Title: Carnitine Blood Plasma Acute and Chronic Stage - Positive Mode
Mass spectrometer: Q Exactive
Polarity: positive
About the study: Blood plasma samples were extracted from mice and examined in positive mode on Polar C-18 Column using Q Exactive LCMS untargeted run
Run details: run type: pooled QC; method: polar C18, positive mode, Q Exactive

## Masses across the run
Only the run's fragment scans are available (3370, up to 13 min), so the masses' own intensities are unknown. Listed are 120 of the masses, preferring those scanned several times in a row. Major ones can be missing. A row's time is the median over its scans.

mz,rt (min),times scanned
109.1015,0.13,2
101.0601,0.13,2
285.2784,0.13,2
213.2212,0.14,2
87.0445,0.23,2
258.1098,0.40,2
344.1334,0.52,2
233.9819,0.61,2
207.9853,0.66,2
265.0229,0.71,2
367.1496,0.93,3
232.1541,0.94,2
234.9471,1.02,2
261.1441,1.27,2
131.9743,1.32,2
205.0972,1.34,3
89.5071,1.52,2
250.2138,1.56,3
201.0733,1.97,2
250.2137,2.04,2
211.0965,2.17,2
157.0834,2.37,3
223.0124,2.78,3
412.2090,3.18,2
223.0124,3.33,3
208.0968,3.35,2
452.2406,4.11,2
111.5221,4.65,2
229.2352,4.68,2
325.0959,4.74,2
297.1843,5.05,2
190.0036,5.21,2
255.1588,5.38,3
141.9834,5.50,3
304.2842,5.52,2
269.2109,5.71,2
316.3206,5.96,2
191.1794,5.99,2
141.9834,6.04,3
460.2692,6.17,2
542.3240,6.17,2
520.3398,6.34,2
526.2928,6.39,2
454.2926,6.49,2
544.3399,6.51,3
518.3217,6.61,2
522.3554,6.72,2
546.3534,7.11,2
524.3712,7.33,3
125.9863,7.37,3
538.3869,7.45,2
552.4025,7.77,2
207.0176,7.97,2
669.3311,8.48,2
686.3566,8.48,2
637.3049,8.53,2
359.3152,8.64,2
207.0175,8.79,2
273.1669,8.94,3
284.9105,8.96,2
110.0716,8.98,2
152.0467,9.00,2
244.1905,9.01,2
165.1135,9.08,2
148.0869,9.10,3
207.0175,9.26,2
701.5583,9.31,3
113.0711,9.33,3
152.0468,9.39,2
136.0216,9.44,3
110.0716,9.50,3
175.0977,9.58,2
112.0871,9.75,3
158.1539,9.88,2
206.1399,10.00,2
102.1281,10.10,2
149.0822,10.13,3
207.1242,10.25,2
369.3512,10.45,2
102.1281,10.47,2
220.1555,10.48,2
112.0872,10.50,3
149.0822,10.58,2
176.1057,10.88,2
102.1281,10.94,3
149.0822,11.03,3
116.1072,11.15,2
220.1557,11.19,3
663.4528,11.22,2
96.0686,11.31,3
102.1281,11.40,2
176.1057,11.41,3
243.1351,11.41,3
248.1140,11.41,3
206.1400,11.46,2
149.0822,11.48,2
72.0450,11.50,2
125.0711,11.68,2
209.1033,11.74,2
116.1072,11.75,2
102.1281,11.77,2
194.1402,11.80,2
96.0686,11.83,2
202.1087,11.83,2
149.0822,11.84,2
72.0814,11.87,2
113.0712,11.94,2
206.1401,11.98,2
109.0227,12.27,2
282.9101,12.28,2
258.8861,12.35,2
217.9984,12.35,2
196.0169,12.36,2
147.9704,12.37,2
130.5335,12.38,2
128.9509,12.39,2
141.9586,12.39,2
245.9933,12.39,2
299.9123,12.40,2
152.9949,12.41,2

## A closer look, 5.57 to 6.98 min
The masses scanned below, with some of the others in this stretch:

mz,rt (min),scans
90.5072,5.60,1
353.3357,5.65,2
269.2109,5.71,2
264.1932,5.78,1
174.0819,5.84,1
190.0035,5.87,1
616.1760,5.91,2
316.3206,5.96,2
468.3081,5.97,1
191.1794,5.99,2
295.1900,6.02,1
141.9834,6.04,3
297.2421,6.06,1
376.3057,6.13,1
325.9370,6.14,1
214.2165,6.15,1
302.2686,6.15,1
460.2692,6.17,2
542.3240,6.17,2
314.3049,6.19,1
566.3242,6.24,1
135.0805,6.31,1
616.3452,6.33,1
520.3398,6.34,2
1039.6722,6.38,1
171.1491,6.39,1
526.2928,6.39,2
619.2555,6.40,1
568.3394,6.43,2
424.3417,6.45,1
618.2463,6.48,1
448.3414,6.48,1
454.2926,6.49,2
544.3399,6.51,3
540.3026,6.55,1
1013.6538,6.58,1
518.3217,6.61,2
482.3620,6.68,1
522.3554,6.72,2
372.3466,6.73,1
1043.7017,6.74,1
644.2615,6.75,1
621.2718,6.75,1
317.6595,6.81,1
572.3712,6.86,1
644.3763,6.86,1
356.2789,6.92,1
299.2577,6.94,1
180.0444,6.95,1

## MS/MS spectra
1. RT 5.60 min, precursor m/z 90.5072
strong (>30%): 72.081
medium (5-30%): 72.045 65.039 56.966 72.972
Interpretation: Formula: undetermined. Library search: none.

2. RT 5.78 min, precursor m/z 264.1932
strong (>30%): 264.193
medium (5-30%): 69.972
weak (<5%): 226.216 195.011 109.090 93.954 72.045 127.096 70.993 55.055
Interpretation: Composition C14H27NNaO2+; not identified further. This ion alone may not settle the call.

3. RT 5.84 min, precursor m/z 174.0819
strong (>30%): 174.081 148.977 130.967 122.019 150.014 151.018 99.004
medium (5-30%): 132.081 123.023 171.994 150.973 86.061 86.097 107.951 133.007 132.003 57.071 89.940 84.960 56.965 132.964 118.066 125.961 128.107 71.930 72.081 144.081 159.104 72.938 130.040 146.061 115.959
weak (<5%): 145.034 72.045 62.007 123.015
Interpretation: Small ions: 57.071 C4H9+. Formula: undetermined. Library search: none.

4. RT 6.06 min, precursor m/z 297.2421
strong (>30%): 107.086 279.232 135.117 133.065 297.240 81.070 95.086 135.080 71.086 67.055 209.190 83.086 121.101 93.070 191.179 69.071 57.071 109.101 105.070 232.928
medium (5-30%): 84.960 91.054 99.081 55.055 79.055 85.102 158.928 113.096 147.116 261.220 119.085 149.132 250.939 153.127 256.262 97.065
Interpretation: C18H32O3, [M+H]+: FA 18:2;O or an isomer (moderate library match). Only the carbons, unsaturation and extra oxygens of the chain are known.
Peak formulas, by exact mass: 297.240: precursor; 279.232: C18H31O2+ loss of H2O; 153.127: C10H17O+; 149.132: C11H17+; 147.116: C11H15+; 135.117: C10H15+; 135.080: C9H11O+; 121.101: C9H13+; 119.085: C9H11+; 109.101: C8H13+; 107.086: C8H11+; 105.070: C8H9+; 99.081: C6H11O+; 97.065: C6H9O+; 95.086: C7H11+; 93.070: C7H9+; 91.054: C7H7+; 85.102: C6H13+; 83.086: C6H11+; 81.070: C6H9+; 79.055: C6H7+; 71.086: C5H11+; 69.071: C5H9+; 67.055: C5H7+; 57.071: C4H9+; 55.055: C4H7+

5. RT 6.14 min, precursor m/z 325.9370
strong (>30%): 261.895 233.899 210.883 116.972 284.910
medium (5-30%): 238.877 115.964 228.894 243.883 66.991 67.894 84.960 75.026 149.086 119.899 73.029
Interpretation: Reads as inorganic or metal-containing ion. Confidence 0.80.

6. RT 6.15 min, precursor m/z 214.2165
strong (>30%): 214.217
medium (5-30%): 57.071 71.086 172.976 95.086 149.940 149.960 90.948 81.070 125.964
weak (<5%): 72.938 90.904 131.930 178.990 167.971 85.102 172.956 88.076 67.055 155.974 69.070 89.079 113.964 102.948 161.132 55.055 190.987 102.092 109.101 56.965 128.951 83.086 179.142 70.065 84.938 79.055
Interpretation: Composition C13H28NO+; not identified further.

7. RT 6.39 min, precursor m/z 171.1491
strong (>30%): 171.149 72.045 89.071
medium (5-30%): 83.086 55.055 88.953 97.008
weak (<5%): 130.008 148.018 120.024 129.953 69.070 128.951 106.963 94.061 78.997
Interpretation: [M+H]+ of C9H18N2O; a weak lead is 3-Cyclohexyl-1,1-dimethylurea, CN(C)C(=O)NC1CCCCC1 or something close to it. Confidence 0.50.
Peak formulas, by exact mass: 171.149: precursor; 89.071: C3H9N2O+ loss of C6H10; 83.086: C6H11+ loss of C3H8N2O; 72.045: C3H6NO+ loss of C6H13N; 55.055: C4H7+
Possible structures for C9H18N2O [M+H]+ (probability): 3-Cyclohexyl-1,1-dimethylurea, CN(C)C(=O)NC1CCCCC1 29%; something else 71%

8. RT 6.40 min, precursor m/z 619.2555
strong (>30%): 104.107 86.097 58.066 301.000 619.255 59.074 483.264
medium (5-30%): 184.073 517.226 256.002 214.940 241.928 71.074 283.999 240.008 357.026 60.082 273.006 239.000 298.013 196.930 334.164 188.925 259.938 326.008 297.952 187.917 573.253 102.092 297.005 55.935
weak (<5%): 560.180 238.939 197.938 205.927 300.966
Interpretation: Small ions: 104.107 C5H14NO+, 102.092 C5H12NO+, 86.097 C5H12N+, 60.082 C3H10N+, 58.066 C3H8N+. Formula: undetermined. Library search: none.

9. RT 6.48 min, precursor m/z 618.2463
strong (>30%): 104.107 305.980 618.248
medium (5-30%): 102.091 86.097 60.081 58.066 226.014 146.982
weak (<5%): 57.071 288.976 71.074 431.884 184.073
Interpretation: Small ions: 104.107 C5H14NO+, 102.091 C5H12NO+, 86.097 C5H12N+, 60.081 C3H10N+, 58.066 C3H8N+. Formula: undetermined. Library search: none.

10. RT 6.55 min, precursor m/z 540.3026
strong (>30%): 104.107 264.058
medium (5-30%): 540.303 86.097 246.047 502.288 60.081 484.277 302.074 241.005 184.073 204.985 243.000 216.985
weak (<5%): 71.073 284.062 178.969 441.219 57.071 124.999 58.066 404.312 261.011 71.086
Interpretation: Small ions: 104.107 C5H14NO+, 86.097 C5H12N+, 60.081 C3H10N+. Formula: undetermined. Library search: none.

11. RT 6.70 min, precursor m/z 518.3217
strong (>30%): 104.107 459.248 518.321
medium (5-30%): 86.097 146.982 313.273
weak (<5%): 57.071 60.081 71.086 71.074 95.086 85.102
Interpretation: Lipid LPC 16:0 (C24H50NO7P, [M+Na]+), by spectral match. The spectrum gives chain length, not branching or attachment site.
Peak formulas, by exact mass: 518.321: precursor; 459.248: C21H41NaO7P+ loss of C3H9N; 146.982: C2H5NaO4P+; 104.107: C5H14NO+; 95.086: C7H11+; 86.097: C5H12N+; 85.102: C6H13+

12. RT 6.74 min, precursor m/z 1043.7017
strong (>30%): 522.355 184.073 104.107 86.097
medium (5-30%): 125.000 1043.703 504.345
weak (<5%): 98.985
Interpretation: Composition C52H105N2O14P2+; not identified further. Confidence 0.99.
Peak formulas, by exact mass: 1043.703: precursor; 504.345: C26H51NO6P+; 184.073: C5H15NO4P+; 125.000: C2H6O4P+; 104.107: C5H14NO+; 86.097: C5H12N+

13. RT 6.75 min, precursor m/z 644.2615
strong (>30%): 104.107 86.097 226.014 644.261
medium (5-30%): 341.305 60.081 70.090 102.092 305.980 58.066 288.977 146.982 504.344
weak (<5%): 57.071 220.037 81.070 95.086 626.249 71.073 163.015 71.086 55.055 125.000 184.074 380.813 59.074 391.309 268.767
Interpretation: Small ions: 104.107 C5H14NO+, 102.092 C5H12NO+, 86.097 C5H12N+, 60.081 C3H10N+, 58.066 C3H8N+. Formula: undetermined. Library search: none.

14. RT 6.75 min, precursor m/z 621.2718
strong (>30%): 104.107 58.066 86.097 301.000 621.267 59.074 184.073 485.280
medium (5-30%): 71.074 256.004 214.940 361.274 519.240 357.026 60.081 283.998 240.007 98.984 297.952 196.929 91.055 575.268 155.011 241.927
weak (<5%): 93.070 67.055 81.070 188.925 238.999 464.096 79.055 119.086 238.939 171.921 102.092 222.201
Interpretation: Small ions: 104.107 C5H14NO+, 91.055 C7H7+, 86.097 C5H12N+, 60.081 C3H10N+, 58.066 C3H8N+. Formula: undetermined. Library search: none.

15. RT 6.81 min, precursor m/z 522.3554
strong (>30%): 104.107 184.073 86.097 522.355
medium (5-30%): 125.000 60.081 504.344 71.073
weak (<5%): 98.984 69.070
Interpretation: LPC 18:1, C26H52NO7P, [M+H]+; lysophosphatidylcholine by its class-specific fragments.
Peak formulas, by exact mass: 522.355: precursor; 504.344: C26H51NO6P+ loss of H2O; 184.073: C5H15NO4P+; 125.000: C2H6O4P+; 104.107: C5H14NO+; 86.097: C5H12N+; 60.081: C3H10N+

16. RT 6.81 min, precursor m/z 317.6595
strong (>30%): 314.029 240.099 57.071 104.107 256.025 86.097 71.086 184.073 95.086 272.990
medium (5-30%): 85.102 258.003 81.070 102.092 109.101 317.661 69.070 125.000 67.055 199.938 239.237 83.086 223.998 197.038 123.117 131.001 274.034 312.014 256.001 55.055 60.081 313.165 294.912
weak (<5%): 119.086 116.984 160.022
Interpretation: Small ions: 109.101 C8H13+, 104.107 C5H14NO+, 102.092 C5H12NO+, 95.086 C7H11+, 86.097 C5H12N+, 85.102 C6H13+, 83.086 C6H11+, 81.070 C6H9+, 71.086 C5H11+, 69.070 C5H9+, 67.055 C5H7+, 60.081 C3H10N+, 57.071 C4H9+, 55.055 C4H7+. Formula: undetermined. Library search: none.

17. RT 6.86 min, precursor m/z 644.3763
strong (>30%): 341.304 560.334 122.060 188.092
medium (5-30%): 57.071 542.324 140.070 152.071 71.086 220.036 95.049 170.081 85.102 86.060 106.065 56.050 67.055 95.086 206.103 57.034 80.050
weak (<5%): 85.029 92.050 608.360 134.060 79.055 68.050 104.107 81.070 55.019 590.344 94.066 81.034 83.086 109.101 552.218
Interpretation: Ion C29H59NO12P+, likely [M+H]+ of C29H58NO12P; structure open. Confidence 0.84.
Peak formulas, by exact mass: 560.334: C28H51NO8P+; 542.324: C28H49NO7P+; 341.304: C21H41O3+; 220.036: C11H8O5+•; 206.103: C8H16NO5+; 188.092: C8H14NO4+; 170.081: C8H12NO3+; 152.071: C8H10NO2+; 140.070: C7H10NO2+; 134.060: C8H8NO+; 122.060: C7H8NO+; 106.065: C7H8N+; 104.107: C5H14NO+; 95.086: C7H11+; 95.049: C6H7O+; 92.050: C6H6N+; 86.060: C4H8NO+; 85.102: C6H13+; 85.029: C4H5O2+; 81.070: C6H9+; 80.050: C5H6N+; 79.055: C6H7+; 71.086: C5H11+; 68.050: C4H6N+; 67.055: C5H7+; 57.071: C4H9+; 57.034: C3H5O+; 56.050: C3H6N+
Possible structures for C29H58NO12P [M+H]+ (probability): CCCCCCCCCCCCCCCCCC(=O)OCC(O)COP(=O)(O)OCCNCC1(O)OCC(O)C(O)C1O 30%; CCCCCCCCCCCCCCCCCC(=O)OC(CO)COP(=O)(O)OCCNCC1(O)OCC(O)C(O)C1O 19%; something else 51%

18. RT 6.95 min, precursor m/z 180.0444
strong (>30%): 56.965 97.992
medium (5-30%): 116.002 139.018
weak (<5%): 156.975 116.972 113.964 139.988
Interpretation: Likely calcium adduct ion: CaC6H10N3O+. Confidence 0.94.

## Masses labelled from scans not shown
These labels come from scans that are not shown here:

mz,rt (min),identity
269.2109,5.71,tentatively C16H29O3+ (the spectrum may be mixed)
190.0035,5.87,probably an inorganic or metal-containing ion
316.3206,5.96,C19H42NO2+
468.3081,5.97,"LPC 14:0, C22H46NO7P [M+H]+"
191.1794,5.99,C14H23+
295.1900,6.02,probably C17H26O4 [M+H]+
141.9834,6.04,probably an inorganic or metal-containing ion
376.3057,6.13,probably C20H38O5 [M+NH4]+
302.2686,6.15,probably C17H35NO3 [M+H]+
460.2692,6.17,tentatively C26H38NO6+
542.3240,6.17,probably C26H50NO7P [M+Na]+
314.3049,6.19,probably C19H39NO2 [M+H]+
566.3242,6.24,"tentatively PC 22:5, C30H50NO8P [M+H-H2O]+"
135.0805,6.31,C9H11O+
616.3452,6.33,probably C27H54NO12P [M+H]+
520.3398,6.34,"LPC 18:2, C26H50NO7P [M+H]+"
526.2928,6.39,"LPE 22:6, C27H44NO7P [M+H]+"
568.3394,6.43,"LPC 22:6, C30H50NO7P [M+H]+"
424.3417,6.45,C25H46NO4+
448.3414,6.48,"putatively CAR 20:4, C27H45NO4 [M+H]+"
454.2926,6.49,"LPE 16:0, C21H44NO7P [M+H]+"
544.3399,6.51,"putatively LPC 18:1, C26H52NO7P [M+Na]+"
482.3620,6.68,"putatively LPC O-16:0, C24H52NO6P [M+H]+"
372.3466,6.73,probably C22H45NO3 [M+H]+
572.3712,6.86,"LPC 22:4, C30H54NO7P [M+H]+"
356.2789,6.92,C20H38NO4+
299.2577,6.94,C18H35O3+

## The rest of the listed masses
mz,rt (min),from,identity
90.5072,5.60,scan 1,no label
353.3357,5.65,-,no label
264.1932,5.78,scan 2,probably C14H27NNaO2+
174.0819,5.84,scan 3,no label
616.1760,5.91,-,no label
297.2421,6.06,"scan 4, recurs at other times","tentatively FA 18:2;O or an isomer, C18H32O3 [M+H]+ (perhaps background, or a peak's tail)"
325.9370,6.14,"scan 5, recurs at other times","probably an inorganic or metal-containing ion (perhaps background, or a peak's tail)"
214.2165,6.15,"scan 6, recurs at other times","probably C13H28NO+ (perhaps background, or a peak's tail)"
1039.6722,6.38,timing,probably [2M+H]+ of the molecule that gives 520.3398 (LPC 18:2)
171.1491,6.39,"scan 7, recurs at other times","tentatively 3-Cyclohexyl-1,1-dimethylurea or an isomer, C9H18N2O [M+H]+ (perhaps background, or a peak's tail)"
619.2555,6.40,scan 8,no label
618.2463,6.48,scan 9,no label
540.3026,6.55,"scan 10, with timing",probably [M+2Na-H]+ of the molecule that gives 518.3217 (putatively LPC 16:0)
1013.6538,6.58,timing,probably [2M+Na]+ of the molecule that gives 518.3217 (putatively LPC 16:0)
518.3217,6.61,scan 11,"putatively LPC 16:0, C24H50NO7P [M+Na]+"
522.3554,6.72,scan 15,"LPC 18:1, C26H52NO7P [M+H]+"
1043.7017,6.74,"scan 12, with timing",probably [2M+H]+ of the molecule that gives 522.3554 (LPC 18:1)
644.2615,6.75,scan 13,no label
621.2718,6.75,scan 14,no label
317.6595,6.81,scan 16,no label
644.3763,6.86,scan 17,probably C29H58NO12P [M+H]+
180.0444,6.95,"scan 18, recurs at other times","probably a calcium adduct ion (perhaps background, or a peak's tail)"

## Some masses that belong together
- At 6.34 min, 2 masses probably come from one molecule, LPC 18:2 (C26H50NO7P): 520.3398 [M+H]+ and 1039.6722 [2M+H]+.
- At 6.61 min, 3 masses probably come from one molecule, putatively LPC 16:0 (C24H50NO7P): 518.3217 [M+Na]+, 540.3026 [M+2Na-H]+ and 1013.6538 [2M+Na]+.
- At 6.72 min, 2 masses probably come from one molecule, LPC 18:1 (C26H52NO7P): 522.3554 [M+H]+ and 1043.7017 [2M+H]+.